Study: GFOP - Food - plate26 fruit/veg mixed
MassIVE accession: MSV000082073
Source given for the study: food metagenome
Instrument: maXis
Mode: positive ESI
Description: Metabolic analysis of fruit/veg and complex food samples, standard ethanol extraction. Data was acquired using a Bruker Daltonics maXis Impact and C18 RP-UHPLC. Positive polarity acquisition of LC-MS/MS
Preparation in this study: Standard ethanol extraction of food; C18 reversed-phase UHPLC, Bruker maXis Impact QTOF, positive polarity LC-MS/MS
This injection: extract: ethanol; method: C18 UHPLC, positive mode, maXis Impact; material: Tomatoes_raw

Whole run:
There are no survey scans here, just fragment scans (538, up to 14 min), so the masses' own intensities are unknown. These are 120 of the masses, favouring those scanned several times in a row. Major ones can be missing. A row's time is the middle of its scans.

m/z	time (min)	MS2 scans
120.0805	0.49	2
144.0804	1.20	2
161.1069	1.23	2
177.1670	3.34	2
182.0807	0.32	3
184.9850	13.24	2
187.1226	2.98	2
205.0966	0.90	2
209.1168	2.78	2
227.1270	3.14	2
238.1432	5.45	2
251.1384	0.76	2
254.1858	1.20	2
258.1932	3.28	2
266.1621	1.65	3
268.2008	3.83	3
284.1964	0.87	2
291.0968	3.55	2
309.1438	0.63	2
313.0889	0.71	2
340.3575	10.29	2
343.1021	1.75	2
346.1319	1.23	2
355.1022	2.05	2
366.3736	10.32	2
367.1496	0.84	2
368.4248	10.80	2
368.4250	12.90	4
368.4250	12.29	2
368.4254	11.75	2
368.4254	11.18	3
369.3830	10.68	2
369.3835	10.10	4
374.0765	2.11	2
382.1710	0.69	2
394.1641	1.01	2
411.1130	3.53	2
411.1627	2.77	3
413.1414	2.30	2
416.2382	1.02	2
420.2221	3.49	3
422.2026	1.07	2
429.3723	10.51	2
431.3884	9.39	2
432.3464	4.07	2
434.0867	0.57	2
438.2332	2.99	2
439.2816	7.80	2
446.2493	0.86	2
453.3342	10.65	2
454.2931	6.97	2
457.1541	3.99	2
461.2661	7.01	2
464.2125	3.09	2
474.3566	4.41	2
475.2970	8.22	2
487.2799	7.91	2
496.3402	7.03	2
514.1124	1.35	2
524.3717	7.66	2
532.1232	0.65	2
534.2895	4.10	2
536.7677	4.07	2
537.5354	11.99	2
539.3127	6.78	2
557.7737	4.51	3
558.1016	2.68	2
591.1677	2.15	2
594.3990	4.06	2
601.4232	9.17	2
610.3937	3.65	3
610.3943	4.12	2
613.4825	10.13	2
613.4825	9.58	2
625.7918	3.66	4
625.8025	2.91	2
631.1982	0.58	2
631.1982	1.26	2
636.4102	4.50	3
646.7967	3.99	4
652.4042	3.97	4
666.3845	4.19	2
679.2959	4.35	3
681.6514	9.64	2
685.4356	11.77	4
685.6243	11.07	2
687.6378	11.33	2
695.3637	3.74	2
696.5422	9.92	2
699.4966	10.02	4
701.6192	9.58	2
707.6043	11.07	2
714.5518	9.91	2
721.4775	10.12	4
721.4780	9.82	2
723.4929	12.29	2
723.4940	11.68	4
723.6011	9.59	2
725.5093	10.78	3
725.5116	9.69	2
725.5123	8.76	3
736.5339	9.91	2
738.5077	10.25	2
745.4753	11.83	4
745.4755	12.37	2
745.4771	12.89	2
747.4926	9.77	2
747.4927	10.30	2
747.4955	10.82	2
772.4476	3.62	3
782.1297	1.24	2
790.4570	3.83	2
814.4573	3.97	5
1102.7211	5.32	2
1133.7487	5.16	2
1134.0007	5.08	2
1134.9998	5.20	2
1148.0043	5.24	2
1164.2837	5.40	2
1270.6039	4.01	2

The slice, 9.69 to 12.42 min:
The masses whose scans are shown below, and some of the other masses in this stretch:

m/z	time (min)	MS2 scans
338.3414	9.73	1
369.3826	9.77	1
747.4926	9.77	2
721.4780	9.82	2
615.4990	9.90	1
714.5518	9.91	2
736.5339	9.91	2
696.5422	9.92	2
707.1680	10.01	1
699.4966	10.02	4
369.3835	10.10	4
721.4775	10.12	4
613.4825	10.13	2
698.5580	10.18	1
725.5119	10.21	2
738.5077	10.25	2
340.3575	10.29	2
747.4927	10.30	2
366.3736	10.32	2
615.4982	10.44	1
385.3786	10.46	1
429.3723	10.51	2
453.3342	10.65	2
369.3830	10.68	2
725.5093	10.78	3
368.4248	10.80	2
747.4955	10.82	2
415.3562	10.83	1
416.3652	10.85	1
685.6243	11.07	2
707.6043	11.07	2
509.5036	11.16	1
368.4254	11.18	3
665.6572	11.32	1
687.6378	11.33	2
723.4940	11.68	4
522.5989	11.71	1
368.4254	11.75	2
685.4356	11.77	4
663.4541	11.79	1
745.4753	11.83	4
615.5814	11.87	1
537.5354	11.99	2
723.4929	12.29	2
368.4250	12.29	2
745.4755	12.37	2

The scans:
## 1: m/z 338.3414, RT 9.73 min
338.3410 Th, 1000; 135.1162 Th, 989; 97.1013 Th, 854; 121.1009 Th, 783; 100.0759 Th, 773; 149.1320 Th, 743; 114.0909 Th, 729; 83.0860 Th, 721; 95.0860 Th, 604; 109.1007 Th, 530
Lipid FA 22:1 amide (C22H43NO, [M+H]+), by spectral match. Double-bond position and branching are not determined.
Fragment ions:
83.0860 C6H11+
95.0860 C7H11+
97.1013 C7H13+
100.0759 C5H10NO+
109.1007 C8H13+
114.0909 C6H12NO+
121.1009 C9H13+
135.1162 C10H15+
149.1320 C11H17+
338.3410 C22H44NO+ precursor

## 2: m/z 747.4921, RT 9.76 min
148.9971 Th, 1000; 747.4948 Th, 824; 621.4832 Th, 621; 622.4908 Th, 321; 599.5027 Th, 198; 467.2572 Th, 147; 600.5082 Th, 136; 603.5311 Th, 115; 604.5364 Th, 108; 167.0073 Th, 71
C41H73NaO8P+; most likely C41H73O8P as [M+Na]+. No structure assigned. Confidence 0.98.
Fragment ions:
148.9971 C2H7NaO4P+
167.0073 C2H9NaO5P+
747.4948 C41H73NaO8P+ precursor

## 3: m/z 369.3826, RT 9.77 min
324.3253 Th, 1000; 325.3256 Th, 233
Tentatively Stearamidopropyl dimethylamine, CCCCCCCCCCCCCCCCCC(=O)NCCCN(C)C or a related isomer (C23H48N2O, [M+H]+). Confidence 0.53.
Fragment ions:
324.3253 C21H42NO+ (loss of C2H7N)
Ranked candidates for C23H48N2O [M+H]+:
Stearamidopropyl dimethylamine, CCCCCCCCCCCCCCCCCC(=O)NCCCN(C)C, p=0.48
something else, p=0.52

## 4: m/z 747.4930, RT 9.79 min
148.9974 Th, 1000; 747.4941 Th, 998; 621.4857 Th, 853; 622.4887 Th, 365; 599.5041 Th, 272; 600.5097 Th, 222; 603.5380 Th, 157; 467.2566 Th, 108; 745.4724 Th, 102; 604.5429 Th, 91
C41H73NaO8P+; most likely C41H73O8P as [M+Na]+. No structure assigned. Confidence 0.97.
Fragment ions:
148.9974 C2H7NaO4P+
467.2566 C25H40O6P+
603.5380 C39H71O4+ (loss of C2H2NaO4P)
747.4941 C41H73NaO8P+ precursor

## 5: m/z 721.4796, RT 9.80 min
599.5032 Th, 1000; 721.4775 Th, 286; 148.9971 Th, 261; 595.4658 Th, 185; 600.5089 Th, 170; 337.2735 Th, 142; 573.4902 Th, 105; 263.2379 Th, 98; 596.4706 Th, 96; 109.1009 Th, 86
C39H71NaO8P+; most likely C39H71O8P as [M+Na]+. No structure assigned. Confidence 0.87. Class: Glycerophospholipids.
Fragment ions:
109.1009 C8H13+
148.9971 C2H7NaO4P+
263.2379 C18H31O+
573.4902 C37H65O4+ (loss of C2H6NaO4P)
599.5032 C37H68NaO4+ (loss of C2H3O4P)
721.4775 C39H71NaO8P+ precursor

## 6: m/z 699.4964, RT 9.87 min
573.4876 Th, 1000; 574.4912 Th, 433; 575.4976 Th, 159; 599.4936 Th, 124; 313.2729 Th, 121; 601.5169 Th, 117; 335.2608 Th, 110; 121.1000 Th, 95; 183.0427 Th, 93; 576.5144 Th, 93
C39H72O8P+; most likely C39H71O8P as [M+H]+. No structure assigned. Confidence 0.94.
Fragment ions:
121.1000 C9H13+
313.2729 C19H37O3+
573.4876 C37H65O4+ (loss of C2H7O4P)
601.5169 C39H69O4+ (loss of H3PO4)

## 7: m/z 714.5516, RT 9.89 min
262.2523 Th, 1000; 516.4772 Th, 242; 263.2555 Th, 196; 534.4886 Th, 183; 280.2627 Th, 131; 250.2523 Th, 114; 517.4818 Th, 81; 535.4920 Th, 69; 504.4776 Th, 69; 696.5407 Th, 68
Tentatively the lipid HexCer 34:2;O3 (C40H75NO9, [M+H]+). Confidence 0.53.
Fragment ions:
250.2523 C17H32N+
262.2523 C18H32N+
280.2627 C18H34NO+
504.4776 C33H62NO2+
516.4772 C34H62NO2+ (loss of C6H14O7)
534.4886 C34H64NO3+ (loss of C6H12O6)
696.5407 C40H74NO8+ (loss of H2O)

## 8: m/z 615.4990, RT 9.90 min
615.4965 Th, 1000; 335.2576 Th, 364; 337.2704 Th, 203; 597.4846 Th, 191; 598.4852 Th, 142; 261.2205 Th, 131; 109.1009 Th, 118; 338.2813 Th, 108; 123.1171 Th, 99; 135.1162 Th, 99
Ion formula probably C39H67O5+.
Fragment ions:
109.1009 C8H13+
123.1171 C9H15+
135.1162 C10H15+
261.2205 C18H29O+
335.2576 C21H35O3+
337.2704 C21H37O3+
597.4846 C39H65O4+ (loss of H2O)
615.4965 C39H67O5+ precursor

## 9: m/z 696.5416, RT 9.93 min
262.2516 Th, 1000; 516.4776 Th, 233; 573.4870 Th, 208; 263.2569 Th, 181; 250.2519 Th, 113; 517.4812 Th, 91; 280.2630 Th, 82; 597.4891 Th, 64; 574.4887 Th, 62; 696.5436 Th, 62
Appears at about the same time as scan 7, and the two masses fit one molecule, C40H75NO9, as [M+H]+ there and [M+H-H2O]+ here. So this ion is probably C40H74NO8+.
Fragment ions:
250.2519 C17H32N+
262.2516 C18H32N+
280.2630 C18H34NO+
516.4776 C34H62NO2+ (loss of C6H12O6)
573.4870 C37H65O4+ (loss of C3H9NO4)
597.4891 C39H65O4+
696.5436 C40H74NO8+ precursor

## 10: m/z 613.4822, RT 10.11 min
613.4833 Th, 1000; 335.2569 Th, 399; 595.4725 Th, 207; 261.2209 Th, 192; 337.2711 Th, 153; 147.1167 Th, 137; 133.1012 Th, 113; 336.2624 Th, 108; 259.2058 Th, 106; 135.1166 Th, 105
Ion formula C39H65O5+; adduct and structure open. Confidence 1.00. Class: Glycerolipids.
Fragment ions:
133.1012 C10H13+
135.1166 C10H15+
147.1167 C11H15+
259.2058 C18H27O+
261.2209 C18H29O+
335.2569 C21H35O3+
337.2711 C21H37O3+
595.4725 C39H63O4+ (loss of H2O)
613.4833 C39H65O5+ precursor

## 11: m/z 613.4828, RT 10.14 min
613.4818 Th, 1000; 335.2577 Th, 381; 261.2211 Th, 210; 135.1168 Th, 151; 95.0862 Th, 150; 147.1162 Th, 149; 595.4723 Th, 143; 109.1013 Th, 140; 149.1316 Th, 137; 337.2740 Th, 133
C39H65O5+; most likely C39H64O5 as [M+H]+. No structure assigned. Confidence 0.98.
Fragment ions:
95.0862 C7H11+
109.1013 C8H13+
135.1168 C10H15+
147.1162 C11H15+
149.1316 C11H17+
261.2211 C18H29O+
335.2577 C21H35O3+
337.2740 C21H37O3+
595.4723 C39H63O4+ (loss of H2O)
613.4818 C39H65O5+ precursor

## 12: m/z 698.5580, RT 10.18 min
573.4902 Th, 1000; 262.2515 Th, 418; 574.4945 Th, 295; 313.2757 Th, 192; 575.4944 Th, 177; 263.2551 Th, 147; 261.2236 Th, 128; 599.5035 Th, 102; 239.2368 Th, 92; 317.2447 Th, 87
Tentatively the lipid HexCer 34:2;O2 (C40H75NO8, [M+H]+). Confidence 0.56.
Fragment ions:
239.2368 C16H31O+
262.2515 C18H32N+
317.2447 C21H33O2+
573.4902 C37H65O4+
599.5035 C39H67O4+

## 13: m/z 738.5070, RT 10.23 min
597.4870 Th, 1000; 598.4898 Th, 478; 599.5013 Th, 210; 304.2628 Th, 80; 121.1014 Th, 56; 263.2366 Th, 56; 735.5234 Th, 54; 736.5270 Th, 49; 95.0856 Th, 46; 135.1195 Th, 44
Level 3: PE 36:5 | C41H72NO8P | [M+H]+.
Fragment ions:
95.0856 C7H11+
121.1014 C9H13+
263.2366 C18H31O+
304.2628 C20H34NO+
597.4870 C39H65O4+ (loss of C2H8NO4P)
599.5013 C39H67O4+ (loss of C2H6NO4P)

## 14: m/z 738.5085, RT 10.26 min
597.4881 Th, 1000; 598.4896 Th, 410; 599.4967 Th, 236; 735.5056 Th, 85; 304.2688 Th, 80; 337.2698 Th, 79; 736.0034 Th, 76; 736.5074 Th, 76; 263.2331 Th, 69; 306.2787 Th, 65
phosphatidylethanolamine; PE 36:5; C41H72NO8P; [M+H]+.
Fragment ions:
306.2787 C20H36NO+
597.4881 C39H65O4+ (loss of C2H8NO4P)

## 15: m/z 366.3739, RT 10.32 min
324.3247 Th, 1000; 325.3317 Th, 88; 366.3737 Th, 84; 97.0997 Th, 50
Ion formula C24H48NO+; adduct and structure open. Confidence 0.95.
Fragment ions:
97.0997 C7H13+
324.3247 C21H42NO+ (loss of C3H6)
366.3737 C24H48NO+ precursor

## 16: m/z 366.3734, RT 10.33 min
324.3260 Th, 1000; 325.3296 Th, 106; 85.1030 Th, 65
Ion formula C24H48NO+; adduct and structure open. Confidence 0.91.
Fragment ions:
324.3260 C21H42NO+ (loss of C3H6)

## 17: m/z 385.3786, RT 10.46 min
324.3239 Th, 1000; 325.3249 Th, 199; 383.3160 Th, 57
C23H49N2O2+; most likely C23H48N2O2 as [M+H]+. No structure assigned. Confidence 0.76.
Fragment ions:
324.3239 C21H42NO+ (loss of C2H7NO)
Ranked candidates for C23H48N2O2 [M+H]+:
N,N-dimethyl-3-(octadecanoylamino)propan-1-amine oxide, CCCCCCCCCCCCCCCCCC(=O)NCCC[N+](C)(C)[O-], p=0.49
something else, p=0.51

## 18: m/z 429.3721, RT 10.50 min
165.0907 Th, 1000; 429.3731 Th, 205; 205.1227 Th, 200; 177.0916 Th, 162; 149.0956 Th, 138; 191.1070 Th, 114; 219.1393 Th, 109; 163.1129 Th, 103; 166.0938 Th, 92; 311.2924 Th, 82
Ion formula C29H49O2+; adduct and structure open. Confidence 0.98.
Fragment ions:
149.0956 C10H13O+
165.0907 C10H13O2+
177.0916 C11H13O2+
191.1070 C12H15O2+
205.1227 C13H17O2+
219.1393 C14H19O2+
311.2924 C20H39O2+ (loss of C9H10)
429.3731 C29H49O2+ precursor
Ranked candidates for C29H48O2 [M+H]+:
Cc1c(C)c2c(c(C)c1O)CCC(C)(C=CCC(C)CCCC(C)CCCC(C)C)O2, p=0.26
something else, p=0.74

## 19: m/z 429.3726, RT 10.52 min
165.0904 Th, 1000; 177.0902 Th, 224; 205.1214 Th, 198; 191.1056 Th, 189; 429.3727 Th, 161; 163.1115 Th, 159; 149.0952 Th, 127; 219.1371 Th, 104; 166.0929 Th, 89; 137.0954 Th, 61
Ion formula C29H49O2+; adduct and structure open. Confidence 0.99.
Fragment ions:
137.0954 C9H13O+
149.0952 C10H13O+
163.1115 C11H15O+
165.0904 C10H13O2+
177.0902 C11H13O2+
191.1056 C12H15O2+
205.1214 C13H17O2+
219.1371 C14H19O2+
429.3727 C29H49O2+ precursor
Ranked candidates:
Cc1c(C)c2c(c(C)c1O)C=CC(C)(CCCC(C)CCCC(C)CCCC(C)C)O2 as [M+H]+, p=0.12
Tocopherylquinone, CC1=C(C)C(=O)C(CCC(C)(O)CCCC(C)CCCC(C)CCCC(C)C)=C(C)C1=O as [M+H-H2O]+, p=0.09
Cc1c(C)c2c(c(C)c1O)CCC(C)(CCCC(C)CCCC(C)CCCC(C)(C)O)O2 as [M+H-H2O]+, p=0.04
13-hydroxy-alpha-tocopherol, Cc1c(C)c2c(c(C)c1O)CCC(C)(CCCC(C)CCCC(C)CCCC(C)CO)O2 as [M+H-H2O]+, p=0.03
something else, p=0.72

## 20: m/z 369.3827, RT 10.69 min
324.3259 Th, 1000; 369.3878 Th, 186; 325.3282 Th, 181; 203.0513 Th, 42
C23H49N2O+; most likely C23H48N2O as [M+H]+. No structure assigned. Confidence 0.77.
Fragment ions:
324.3259 C21H42NO+ (loss of C2H7N)

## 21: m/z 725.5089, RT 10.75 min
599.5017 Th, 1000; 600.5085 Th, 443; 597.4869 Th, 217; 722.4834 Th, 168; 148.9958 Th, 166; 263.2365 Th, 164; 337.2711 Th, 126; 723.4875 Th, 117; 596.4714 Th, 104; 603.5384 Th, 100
C41H74O8P+; most likely C41H73O8P as [M+H]+. No structure assigned. Confidence 0.86.
Fragment ions:
263.2365 C18H31O+
337.2711 C21H37O3+
599.5017 C39H67O4+ (loss of C2H7O4P)
603.5384 C39H71O4+ (loss of C2H3O4P)

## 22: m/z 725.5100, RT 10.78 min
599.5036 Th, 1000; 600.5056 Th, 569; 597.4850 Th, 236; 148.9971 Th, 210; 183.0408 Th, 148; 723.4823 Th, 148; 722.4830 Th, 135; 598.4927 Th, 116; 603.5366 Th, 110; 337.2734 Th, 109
C41H74O8P+; most likely C41H73O8P as [M+H]+. No structure assigned. Confidence 0.86. Class: Glycerophospholipids.
Fragment ions:
183.0408 C5H12O5P+
337.2734 C21H37O3+
599.5036 C39H67O4+ (loss of C2H7O4P)
603.5366 C39H71O4+ (loss of C2H3O4P)

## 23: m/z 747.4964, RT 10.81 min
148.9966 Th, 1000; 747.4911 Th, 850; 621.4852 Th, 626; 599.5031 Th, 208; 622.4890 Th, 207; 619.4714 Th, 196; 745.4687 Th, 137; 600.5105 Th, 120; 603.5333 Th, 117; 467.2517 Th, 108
Appears at about the same time as scan 21, and the two masses fit one molecule, C41H73O8P, as [M+H]+ there and [M+Na]+ here. The ion is then C41H73NaO8P+.
Fragment ions:
148.9966 C2H7NaO4P+
747.4911 C41H73NaO8P+ precursor

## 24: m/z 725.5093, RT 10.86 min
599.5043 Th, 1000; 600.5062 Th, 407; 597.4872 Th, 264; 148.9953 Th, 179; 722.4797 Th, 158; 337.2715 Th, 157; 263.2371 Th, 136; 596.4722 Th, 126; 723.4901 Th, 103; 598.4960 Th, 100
C41H74O8P+; most likely C41H73O8P as [M+H]+. No structure assigned. Confidence 0.85.
Fragment ions:
263.2371 C18H31O+
337.2715 C21H37O3+
599.5043 C39H67O4+ (loss of C2H7O4P)

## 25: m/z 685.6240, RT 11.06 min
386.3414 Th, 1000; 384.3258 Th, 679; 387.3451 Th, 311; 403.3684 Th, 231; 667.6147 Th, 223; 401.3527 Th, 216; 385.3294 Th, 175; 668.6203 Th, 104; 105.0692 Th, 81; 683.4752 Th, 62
Ion formula probably C44H81N2O3+. Confidence 0.59.
Fragment ions:
105.0692 C8H9+
384.3258 C26H42NO+
386.3414 C26H44NO+
401.3527 C26H45N2O+
403.3684 C26H47N2O+
667.6147 C44H79N2O2+ (loss of H2O)
Ranked candidates for C44H80N2O3 [M+H]+:
CCCCCCCCCCCCCCCCCC(=O)NCc1cccc(CNC(=O)CCCCCCCCCCC(O)CCCCCC)c1, p=0.26
something else, p=0.74

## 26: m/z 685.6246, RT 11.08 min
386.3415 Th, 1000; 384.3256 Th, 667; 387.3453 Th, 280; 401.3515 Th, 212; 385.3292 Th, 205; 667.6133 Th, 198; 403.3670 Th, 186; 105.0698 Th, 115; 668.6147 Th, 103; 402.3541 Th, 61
Ion formula probably C44H81N2O3+. Confidence 0.59.
Fragment ions:
105.0698 C8H9+
384.3256 C26H42NO+
386.3415 C26H44NO+
401.3515 C26H45N2O+
403.3670 C26H47N2O+
667.6133 C44H79N2O2+ (loss of H2O)
Ranked candidates for C44H80N2O3 [M+H]+:
CCCCCCCCCCCCCCCCCC(=O)NCc1cccc(CNC(=O)CCCCCCCCCCC(O)CCCCCC)c1, p=0.26
something else, p=0.74

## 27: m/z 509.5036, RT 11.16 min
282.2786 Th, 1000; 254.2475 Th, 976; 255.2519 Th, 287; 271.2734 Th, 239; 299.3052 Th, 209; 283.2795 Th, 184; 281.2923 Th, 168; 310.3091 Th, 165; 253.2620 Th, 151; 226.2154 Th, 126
Tentatively N-[2-(tetradecanoylamino)ethyl]hexadecanamide, CCCCCCCCCCCCCCCC(=O)NCCNC(=O)CCCCCCCCCCCCC or a related isomer (C32H64N2O2, [M+H]+). Confidence 0.50.
Fragment ions:
226.2154 C14H28NO+
253.2620 C16H33N2+
254.2475 C16H32NO+
271.2734 C16H35N2O+
281.2923 C18H37N2+
282.2786 C18H36NO+
299.3052 C18H39N2O+
310.3091 C20H40NO+ (loss of C12H25NO)

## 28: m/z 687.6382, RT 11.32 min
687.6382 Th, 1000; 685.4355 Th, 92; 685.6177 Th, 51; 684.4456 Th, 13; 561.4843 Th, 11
Ion formula C42H84N2NaO3+; adduct and structure open. Another ion of the same compound would help confirm this.

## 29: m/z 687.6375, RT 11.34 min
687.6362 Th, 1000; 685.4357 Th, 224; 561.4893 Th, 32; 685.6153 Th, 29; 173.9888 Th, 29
Ion formula C42H84N2NaO3+; adduct and structure open. Another ion of the same compound would help confirm this.

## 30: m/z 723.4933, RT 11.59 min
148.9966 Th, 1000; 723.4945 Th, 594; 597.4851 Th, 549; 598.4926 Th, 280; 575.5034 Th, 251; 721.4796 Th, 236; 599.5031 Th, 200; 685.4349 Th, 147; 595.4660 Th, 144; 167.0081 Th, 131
Tentatively CCCCCC=CCC=CCCCCCCCC(=O)OCC(COP(=O)(O)OCC)OC(=O)CCCCCCCCCCCCCCC or a related isomer (C39H73O8P, [M+Na]+). Confidence 0.52.
Fragment ions:
148.9966 C2H7NaO4P+
167.0081 C2H9NaO5P+
599.5031 C37H68NaO4+ (loss of C2H5O4P)
723.4945 C39H73NaO8P+ precursor

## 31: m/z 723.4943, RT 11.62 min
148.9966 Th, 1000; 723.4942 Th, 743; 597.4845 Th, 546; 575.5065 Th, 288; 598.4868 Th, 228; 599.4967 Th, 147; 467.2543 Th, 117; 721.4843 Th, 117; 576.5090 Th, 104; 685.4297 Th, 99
Tentatively CCCCCC=CCC=CCCCCCCCC(=O)OCC(COP(=O)(O)OCC)OC(=O)CCCCCCCCCCCCCCC or a related isomer (C39H73O8P, [M+Na]+). Confidence 0.53.
Fragment ions:
148.9966 C2H7NaO4P+
467.2543 C23H41NaO6P+
575.5065 C37H67O4+ (loss of C2H6NaO4P)
723.4942 C39H73NaO8P+ precursor

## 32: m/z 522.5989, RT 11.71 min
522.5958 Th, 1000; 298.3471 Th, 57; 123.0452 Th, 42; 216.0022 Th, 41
Ion formula probably C36H76N+.

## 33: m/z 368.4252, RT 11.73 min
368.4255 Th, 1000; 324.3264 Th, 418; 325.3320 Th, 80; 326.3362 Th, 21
Ion formula probably C25H54N+.

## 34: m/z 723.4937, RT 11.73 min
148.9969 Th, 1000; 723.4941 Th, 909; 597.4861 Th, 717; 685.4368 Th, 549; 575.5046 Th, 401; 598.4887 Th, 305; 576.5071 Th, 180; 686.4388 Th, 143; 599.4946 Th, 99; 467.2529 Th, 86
Tentatively 1-palmitoyl-2-linoleoyl-glycero-3-phosphoethanol, CCCCCC=CCC=CCCCCCCCC(=O)OC(COC(=O)CCCCCCCCCCCCCCC)COP(=O)(O)OCC or a related isomer (C39H73O8P, [M+Na]+). Confidence 0.53. Class: Glycerophospholipids.
Fragment ions:
148.9969 C2H7NaO4P+
467.2529 C23H41NaO6P+
723.4941 C39H73NaO8P+ precursor

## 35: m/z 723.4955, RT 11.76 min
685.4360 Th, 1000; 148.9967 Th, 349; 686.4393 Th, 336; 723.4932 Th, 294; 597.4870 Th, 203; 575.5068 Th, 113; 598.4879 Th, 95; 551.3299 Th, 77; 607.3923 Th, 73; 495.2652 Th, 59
Ion formula probably C39H73NaO8P+. Much of the strong signal is not assigned to this ion.

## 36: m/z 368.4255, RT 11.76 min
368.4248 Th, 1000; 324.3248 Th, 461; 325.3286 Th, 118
Ion formula probably C25H54N+. This scan alone may not settle the call.

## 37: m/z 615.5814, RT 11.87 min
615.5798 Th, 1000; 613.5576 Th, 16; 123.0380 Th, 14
Ion formula C38H76N2NaO2+; adduct and structure open. Another ion of the same compound would help confirm this.

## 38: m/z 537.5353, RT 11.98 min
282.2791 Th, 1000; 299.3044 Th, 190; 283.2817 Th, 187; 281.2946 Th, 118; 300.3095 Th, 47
Tentatively N-[2-(hexadecanoylamino)ethyl]hexadecanamide, CCCCCCCCCCCCCCCC(=O)NCCNC(=O)CCCCCCCCCCCCCCC or a related isomer (C34H68N2O2, [M+H]+). Confidence 0.68.
Fragment ions:
281.2946 C18H37N2+
282.2791 C18H36NO+
299.3044 C18H39N2O+

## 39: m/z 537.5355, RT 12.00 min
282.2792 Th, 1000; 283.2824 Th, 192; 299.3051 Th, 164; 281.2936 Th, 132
Tentatively N-[2-(hexadecanoylamino)ethyl]hexadecanamide, CCCCCCCCCCCCCCCC(=O)NCCNC(=O)CCCCCCCCCCCCCCC or a related isomer (C34H68N2O2, [M+H]+). Confidence 0.68. Class: Fatty Acyls.
Fragment ions:
281.2936 C18H37N2+
282.2792 C18H36NO+
299.3051 C18H39N2O+

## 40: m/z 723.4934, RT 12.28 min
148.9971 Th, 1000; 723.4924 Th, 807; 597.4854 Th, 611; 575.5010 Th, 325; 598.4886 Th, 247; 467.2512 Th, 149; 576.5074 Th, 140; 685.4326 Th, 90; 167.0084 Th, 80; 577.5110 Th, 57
Tentatively CCCCCC=CCC=CCCCCCCCC(=O)OCC(COP(=O)(O)OCC)OC(=O)CCCCCCCCCCCCCCC or a related isomer (C39H73O8P, [M+Na]+). Confidence 0.53.
Fragment ions:
148.9971 C2H7NaO4P+
167.0084 C2H9NaO5P+
467.2512 C23H41NaO6P+
723.4924 C39H73NaO8P+ precursor

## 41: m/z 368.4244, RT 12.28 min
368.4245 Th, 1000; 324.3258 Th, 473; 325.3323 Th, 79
Ion formula probably C25H54N+.

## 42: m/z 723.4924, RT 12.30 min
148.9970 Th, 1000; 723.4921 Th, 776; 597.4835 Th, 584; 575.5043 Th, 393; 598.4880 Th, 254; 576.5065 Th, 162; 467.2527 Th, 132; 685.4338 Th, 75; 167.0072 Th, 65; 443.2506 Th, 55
Tentatively CCCCCC=CCC=CCCCCCCCC(=O)OCC(COP(=O)(O)OCC)OC(=O)CCCCCCCCCCCCCCC or a related isomer (C39H73O8P, [M+Na]+). Confidence 0.53.
Fragment ions:
148.9970 C2H7NaO4P+
167.0072 C2H9NaO5P+
443.2506 C21H41NaO6P+
467.2527 C23H41NaO6P+

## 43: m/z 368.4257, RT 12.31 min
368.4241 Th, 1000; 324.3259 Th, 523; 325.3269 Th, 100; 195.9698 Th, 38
Ion formula probably C25H54N+.

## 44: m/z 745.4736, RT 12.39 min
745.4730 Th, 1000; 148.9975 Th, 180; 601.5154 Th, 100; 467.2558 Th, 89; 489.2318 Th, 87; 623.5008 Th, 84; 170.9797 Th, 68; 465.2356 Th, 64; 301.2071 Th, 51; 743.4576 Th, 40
Candidate ion formulas, none certain: C38H70N2O10P+, score 0.14. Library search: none.

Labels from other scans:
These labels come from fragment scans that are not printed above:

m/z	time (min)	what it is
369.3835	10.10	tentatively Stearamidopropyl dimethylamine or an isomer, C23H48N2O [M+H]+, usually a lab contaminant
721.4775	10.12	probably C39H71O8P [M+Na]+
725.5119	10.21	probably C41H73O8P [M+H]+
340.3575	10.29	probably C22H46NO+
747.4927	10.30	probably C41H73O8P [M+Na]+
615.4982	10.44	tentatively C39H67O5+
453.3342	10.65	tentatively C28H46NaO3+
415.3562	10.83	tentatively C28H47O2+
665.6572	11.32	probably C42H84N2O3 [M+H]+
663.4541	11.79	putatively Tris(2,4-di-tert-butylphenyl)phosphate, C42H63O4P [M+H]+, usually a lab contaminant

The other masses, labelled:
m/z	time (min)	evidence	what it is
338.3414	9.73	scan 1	putatively FA 22:1 amide, C22H43NO [M+H]+, usually a lab contaminant
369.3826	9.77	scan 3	tentatively Stearamidopropyl dimethylamine or an isomer, C23H48N2O [M+H]+, usually a lab contaminant
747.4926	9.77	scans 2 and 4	probably C41H73O8P [M+Na]+
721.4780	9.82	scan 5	probably C39H71O8P [M+Na]+
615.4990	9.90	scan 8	tentatively C39H67O5+
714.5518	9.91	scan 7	tentatively HexCer 34:2;O3, C40H75NO9 [M+H]+
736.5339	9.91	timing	probably [M+Na]+ of the molecule that gives 714.5518 (tentatively HexCer 34:2;O3)
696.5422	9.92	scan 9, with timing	probably [M+H-H2O]+ of the molecule that gives 714.5518 (tentatively HexCer 34:2;O3)
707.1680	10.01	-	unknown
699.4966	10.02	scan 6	probably C39H71O8P [M+H]+
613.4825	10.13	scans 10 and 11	probably C39H64O5 [M+H]+
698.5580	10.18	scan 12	tentatively HexCer 34:2;O2, C40H75NO8 [M+H]+
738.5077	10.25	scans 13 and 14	PE 36:5, C41H72NO8P [M+H]+
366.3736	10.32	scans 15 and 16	C24H48NO+
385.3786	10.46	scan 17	probably C23H48N2O2 [M+H]+
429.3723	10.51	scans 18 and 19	C29H49O2+
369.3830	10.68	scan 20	probably C23H48N2O [M+H]+
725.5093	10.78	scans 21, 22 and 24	probably C41H73O8P [M+H]+
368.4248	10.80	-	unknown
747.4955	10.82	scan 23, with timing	probably [M+Na]+ of the molecule that gives 725.5093 (C41H73O8P)
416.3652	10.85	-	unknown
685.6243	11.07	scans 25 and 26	tentatively C44H81N2O3+
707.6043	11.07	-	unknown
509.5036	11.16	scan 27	tentatively N-[2-(tetradecanoylamino)ethyl]hexadecanamide or an isomer, C32H64N2O2 [M+H]+, usually a lab contaminant
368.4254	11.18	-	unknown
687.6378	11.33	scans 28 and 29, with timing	probably [M+Na]+ of the molecule that gives 665.6572 (C42H84N2O3)
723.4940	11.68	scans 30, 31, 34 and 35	tentatively CCCCCC=CCC=CCCCCCCCC(=O)OCC(COP(=O)(O)OCC)OC(=O)CCCCCCCCCCCCCCC or an isomer, C39H73O8P [M+Na]+
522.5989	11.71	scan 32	tentatively C36H76N+
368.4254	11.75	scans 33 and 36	tentatively C25H54N+
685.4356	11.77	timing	probably [M+Na]+ of the molecule that gives 663.4541 (putatively Tris(2,4-di-tert-butylphenyl)phosphate), usually a lab contaminant
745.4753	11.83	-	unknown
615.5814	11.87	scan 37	probably C38H76N2NaO2+
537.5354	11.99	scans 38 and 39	tentatively N-[2-(hexadecanoylamino)ethyl]hexadecanamide or an isomer, C34H68N2O2 [M+H]+, usually a lab contaminant
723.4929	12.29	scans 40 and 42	tentatively CCCCCC=CCC=CCCCCCCCC(=O)OCC(COP(=O)(O)OCC)OC(=O)CCCCCCCCCCCCCCC or an isomer, C39H73O8P [M+Na]+
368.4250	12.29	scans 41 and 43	tentatively C25H54N+
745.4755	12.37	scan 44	unknown

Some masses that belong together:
- At 9.91 min, 3 masses probably come from one molecule, tentatively HexCer 34:2;O3 (C40H75NO9): 714.5518 [M+H]+, 736.5339 [M+Na]+ and 696.5422 [M+H-H2O]+.
- At 10.78 min, 2 masses probably come from one molecule, C41H73O8P: 725.5093 [M+H]+ and 747.4955 [M+Na]+.
- At 11.32 min, 2 masses probably come from one molecule, C42H84N2O3: 665.6572 [M+H]+ and 687.6378 [M+Na]+.
- At 11.79 min, 2 masses probably come from one molecule, putatively Tris(2,4-di-tert-butylphenyl)phosphate (C42H63O4P), usually a lab contaminant: 663.4541 [M+H]+ and 685.4356 [M+Na]+.